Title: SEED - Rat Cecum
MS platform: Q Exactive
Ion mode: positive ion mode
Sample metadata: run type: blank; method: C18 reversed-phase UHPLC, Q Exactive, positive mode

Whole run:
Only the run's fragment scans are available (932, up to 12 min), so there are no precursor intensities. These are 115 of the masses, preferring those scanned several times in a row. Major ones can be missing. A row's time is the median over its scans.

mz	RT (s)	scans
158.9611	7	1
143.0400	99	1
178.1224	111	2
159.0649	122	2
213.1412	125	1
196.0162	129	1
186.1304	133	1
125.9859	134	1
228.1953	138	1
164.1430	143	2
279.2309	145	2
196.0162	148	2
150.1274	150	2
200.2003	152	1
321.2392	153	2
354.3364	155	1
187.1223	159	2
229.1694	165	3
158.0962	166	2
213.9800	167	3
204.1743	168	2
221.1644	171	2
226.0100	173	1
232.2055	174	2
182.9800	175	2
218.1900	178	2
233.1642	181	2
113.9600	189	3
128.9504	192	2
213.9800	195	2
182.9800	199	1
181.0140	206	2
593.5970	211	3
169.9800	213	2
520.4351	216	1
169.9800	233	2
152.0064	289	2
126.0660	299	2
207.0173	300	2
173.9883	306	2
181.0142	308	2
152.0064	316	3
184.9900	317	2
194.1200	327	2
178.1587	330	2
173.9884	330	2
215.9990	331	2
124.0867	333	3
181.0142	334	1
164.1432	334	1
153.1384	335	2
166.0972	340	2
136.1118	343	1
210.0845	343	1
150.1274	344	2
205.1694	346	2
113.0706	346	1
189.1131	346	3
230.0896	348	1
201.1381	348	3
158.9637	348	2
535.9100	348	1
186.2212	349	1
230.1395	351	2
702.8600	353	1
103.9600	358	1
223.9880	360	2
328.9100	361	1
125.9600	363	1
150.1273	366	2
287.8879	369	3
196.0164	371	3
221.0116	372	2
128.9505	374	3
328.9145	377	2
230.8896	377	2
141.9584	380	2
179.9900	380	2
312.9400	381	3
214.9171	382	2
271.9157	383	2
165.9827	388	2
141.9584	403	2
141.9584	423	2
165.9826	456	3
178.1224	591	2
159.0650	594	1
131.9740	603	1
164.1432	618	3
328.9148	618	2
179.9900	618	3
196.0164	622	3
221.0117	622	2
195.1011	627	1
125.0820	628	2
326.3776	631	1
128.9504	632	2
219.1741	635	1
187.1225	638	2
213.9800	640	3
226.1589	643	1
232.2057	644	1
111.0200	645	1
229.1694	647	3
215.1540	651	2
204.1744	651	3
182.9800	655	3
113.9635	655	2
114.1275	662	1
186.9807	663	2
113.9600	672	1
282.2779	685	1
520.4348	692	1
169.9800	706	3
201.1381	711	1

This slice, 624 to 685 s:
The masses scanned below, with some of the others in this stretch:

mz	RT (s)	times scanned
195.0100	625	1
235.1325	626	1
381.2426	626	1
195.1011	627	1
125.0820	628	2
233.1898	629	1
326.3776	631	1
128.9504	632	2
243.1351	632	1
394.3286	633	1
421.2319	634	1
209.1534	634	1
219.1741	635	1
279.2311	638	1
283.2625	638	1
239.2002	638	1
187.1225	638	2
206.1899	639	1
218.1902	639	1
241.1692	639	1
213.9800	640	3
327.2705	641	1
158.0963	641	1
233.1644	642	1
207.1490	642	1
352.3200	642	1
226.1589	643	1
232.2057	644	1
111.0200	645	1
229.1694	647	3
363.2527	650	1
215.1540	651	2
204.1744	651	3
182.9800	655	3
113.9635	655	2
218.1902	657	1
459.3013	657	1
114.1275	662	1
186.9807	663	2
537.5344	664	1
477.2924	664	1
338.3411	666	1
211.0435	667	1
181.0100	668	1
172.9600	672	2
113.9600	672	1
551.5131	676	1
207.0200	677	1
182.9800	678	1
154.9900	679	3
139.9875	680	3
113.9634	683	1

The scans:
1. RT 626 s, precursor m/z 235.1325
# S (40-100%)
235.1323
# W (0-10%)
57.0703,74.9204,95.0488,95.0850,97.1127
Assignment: Likely formula C14H18O3 ([M+H]+, ion C14H19O3+). (p = 0.71).
Peak assignments:
- 57.0703 = C4H9+ (C10H10O3 lost)
- 95.0488 = C6H7O+ (C8H12O2 lost)
- 95.0850 = C7H11+ (C7H8O3 lost)
- 235.1323 = C14H19O3+ precursor

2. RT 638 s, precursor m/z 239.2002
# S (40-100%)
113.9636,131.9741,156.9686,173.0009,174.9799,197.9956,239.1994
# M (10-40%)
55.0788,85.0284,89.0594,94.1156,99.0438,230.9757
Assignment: The ion is C15H27O2+. A better scan would help confirm this.

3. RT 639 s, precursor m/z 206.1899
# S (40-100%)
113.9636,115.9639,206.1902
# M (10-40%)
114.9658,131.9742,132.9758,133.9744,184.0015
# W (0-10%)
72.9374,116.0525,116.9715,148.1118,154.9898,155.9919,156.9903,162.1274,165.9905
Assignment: Not annotated.

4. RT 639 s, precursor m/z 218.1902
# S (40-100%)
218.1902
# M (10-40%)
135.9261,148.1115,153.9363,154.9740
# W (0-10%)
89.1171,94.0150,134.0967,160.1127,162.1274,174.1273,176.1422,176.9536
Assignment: Tentative composition C15H24N+.

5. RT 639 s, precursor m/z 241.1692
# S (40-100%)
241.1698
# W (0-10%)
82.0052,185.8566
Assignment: Tentative composition C16H21N2+. A better scan would help confirm this.

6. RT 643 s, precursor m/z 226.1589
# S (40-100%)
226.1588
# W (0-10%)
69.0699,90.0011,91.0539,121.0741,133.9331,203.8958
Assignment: Tentative composition C16H20N+.

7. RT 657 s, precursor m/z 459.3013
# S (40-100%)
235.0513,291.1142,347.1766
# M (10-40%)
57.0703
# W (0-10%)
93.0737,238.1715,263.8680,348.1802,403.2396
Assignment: Likely formula C28H43O3P ([M+H]+, ion C28H44O3P+). (p = 0.90). Likely class: Benzene and substituted derivatives.
Chance of each structure for C28H43O3P [M+H]+:
- bis(2,4-ditert-butylphenyl) hydrogen phosphite, CC(C)(C)c1ccc(OP(O)Oc2ccc(C(C)(C)C)cc2C(C)(C)C)c(C(C)(C)C)c1 (30%)
- bis(3,5-ditert-butylphenyl) hydrogen phosphite, CC(C)(C)c1cc(OP(O)Oc2cc(C(C)(C)C)cc(C(C)(C)C)c2)cc(C(C)(C)C)c1 (3%)
- bis(3,4-ditert-butylphenyl) hydrogen phosphite, CC(C)(C)c1ccc(OP(O)Oc2ccc(C(C)(C)C)c(C(C)(C)C)c2)cc1C(C)(C)C (3%)
- none of these (64%)
Peak assignments:
- 57.0703 = C4H9+
- 235.0513 = C12H12O3P+
- 291.1142 = C16H20O3P+ (C12H24 lost)
- 347.1766 = C20H28O3P+ (C8H16 lost)
- 403.2396 = C24H36O3P+ (C4H8 lost)

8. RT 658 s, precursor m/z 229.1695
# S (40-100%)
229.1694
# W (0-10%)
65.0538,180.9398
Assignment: Tentative composition C15H21N2+. Another ion of the same compound would help confirm this.

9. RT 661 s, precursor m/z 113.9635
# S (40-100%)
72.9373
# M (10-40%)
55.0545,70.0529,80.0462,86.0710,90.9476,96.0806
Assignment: Probably not a sample metabolite as such: iron adduct ion, FeC2H4NO+. A better scan would help confirm this. (p = 0.95)

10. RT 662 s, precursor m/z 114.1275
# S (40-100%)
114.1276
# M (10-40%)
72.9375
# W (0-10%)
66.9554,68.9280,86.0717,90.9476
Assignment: The ion is C7H16N+.

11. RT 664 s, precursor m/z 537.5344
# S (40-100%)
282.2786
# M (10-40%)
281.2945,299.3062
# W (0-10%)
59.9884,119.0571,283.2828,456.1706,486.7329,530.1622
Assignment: Tentatively N-[2-(hexadecanoylamino)ethyl]hexadecanamide, CCCCCCCCCCCCCCCC(=O)NCCNC(=O)CCCCCCCCCCCCCCC or a related isomer (C34H68N2O2, [M+H]+). (p = 0.51).
Chance of each structure for C34H68N2O2 [M+H]+:
- N-[2-(hexadecanoylamino)ethyl]hexadecanamide, CCCCCCCCCCCCCCCC(=O)NCCNC(=O)CCCCCCCCCCCCCCC (39%)
- none of these (61%)
Peak assignments:
- 281.2945 = C18H37N2+
- 282.2786 = C18H36NO+
- 299.3062 = C18H39N2O+

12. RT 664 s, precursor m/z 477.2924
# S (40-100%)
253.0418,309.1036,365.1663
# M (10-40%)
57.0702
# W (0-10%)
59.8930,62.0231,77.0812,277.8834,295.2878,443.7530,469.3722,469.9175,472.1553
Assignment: Tentative composition C28H43FO3P+. (p = 0.62).
Chance of each structure for C28H42FO3P [M+H]+:
- CC(C)(C)c1ccc(OP(=O)(F)Oc2ccc(C(C)(C)C)cc2C(C)(C)C)c(C(C)(C)C)c1 (31%)
- none of these (69%)
Peak assignments:
- 57.0702 = C4H9+
- 309.1036 = C16H19FO3P+ (C12H24 lost)
- 365.1663 = C20H27FO3P+ (C8H16 lost)

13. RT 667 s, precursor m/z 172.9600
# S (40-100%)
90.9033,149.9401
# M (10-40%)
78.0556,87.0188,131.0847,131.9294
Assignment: Likely inorganic or metal-containing ion. A better scan would help confirm this. (p = 0.78)

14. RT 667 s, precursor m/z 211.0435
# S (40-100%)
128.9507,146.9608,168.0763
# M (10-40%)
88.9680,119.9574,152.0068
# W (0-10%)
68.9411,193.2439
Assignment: Likely inorganic or metal-containing ion. (p = 0.80)

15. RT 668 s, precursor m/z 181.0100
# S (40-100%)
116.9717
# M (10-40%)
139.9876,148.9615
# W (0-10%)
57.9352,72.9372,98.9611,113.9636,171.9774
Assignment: Likely inorganic or metal-containing ion. (p = 0.80)

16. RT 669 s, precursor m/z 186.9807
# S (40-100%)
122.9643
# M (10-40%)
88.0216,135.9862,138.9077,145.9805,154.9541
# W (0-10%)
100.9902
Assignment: Likely inorganic or metal-containing ion. (p = 0.80)

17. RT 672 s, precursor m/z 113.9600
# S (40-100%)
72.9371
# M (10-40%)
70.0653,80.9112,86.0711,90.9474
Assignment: Likely inorganic or metal-containing ion. A better scan would help confirm this. (p = 0.78)

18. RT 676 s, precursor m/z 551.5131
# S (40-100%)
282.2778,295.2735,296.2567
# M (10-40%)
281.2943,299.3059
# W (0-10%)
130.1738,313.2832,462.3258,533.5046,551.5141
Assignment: Tentative composition C34H67N2O3+. (p = 0.84).
Peak assignments:
- 281.2943 = C18H37N2+
- 282.2778 = C18H36NO+
- 295.2735 = C18H35N2O+
- 299.3059 = C18H39N2O+
- 533.5046 = C34H65N2O2+ (H2O lost)
- 551.5141 = C34H67N2O3+ precursor

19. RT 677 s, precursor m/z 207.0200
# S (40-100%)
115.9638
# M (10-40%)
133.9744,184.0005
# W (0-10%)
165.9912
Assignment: Likely inorganic or metal-containing ion. A better scan would help confirm this. (p = 0.78)

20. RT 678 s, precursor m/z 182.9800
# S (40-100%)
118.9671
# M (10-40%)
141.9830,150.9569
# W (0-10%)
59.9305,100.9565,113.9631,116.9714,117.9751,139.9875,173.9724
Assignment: Likely inorganic or metal-containing ion. (p = 0.80)

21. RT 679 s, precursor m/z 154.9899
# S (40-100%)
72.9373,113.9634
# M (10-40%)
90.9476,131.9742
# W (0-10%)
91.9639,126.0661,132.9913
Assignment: Likely inorganic or metal-containing ion. (p = 0.80)

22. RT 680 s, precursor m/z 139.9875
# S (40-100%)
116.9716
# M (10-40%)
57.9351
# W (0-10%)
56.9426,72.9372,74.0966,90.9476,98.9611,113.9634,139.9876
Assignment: Likely inorganic or metal-containing ion. A better scan would help confirm this. (p = 0.78)

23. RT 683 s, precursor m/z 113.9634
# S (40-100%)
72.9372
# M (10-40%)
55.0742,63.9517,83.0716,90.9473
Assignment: Likely inorganic or metal-containing ion. (p = 0.65)

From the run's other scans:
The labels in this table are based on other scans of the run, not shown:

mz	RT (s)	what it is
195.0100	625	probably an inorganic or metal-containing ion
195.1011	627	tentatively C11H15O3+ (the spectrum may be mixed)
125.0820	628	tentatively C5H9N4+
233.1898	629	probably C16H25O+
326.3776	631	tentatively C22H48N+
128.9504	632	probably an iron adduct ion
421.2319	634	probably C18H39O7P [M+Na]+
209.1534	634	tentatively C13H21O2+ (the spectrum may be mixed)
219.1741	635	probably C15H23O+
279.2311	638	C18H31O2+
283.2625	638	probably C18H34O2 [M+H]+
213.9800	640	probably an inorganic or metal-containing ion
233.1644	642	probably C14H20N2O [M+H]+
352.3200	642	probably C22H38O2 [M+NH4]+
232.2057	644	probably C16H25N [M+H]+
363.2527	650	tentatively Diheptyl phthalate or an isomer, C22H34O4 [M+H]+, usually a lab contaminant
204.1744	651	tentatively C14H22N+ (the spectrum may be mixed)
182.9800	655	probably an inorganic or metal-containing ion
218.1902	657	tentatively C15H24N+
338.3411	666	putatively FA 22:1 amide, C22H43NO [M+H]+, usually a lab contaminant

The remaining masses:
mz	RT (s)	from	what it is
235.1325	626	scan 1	probably C14H18O3 [M+H]+
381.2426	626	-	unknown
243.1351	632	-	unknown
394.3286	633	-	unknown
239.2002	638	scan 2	probably C15H27O2+
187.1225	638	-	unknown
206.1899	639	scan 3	unknown
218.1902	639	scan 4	tentatively C15H24N+
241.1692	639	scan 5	tentatively C16H21N2+
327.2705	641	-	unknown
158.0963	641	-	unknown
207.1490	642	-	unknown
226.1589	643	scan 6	tentatively C16H20N+
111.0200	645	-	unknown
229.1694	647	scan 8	tentatively C15H21N2+
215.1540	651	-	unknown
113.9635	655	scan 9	probably an iron adduct ion
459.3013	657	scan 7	probably C28H43O3P [M+H]+
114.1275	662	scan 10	probably C7H16N+
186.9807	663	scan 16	probably an inorganic or metal-containing ion
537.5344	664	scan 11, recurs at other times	tentatively N-[2-(hexadecanoylamino)ethyl]hexadecanamide or an isomer, C34H68N2O2 [M+H]+, usually a lab contaminant (perhaps background, or a peak's tail)
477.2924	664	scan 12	tentatively C28H43FO3P+
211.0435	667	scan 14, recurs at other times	probably an inorganic or metal-containing ion (perhaps background, or a peak's tail)
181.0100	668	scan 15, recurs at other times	probably an inorganic or metal-containing ion (perhaps background, or a peak's tail)
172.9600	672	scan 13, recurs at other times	probably an inorganic or metal-containing ion (perhaps background, or a peak's tail)
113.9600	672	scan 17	probably an inorganic or metal-containing ion
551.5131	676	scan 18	tentatively C34H67N2O3+
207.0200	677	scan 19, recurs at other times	probably an inorganic or metal-containing ion (perhaps background, or a peak's tail)
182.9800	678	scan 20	probably an inorganic or metal-containing ion
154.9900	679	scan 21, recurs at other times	probably an inorganic or metal-containing ion (perhaps background, or a peak's tail)
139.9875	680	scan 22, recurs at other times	probably an inorganic or metal-containing ion (perhaps background, or a peak's tail)
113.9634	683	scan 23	probably an inorganic or metal-containing ion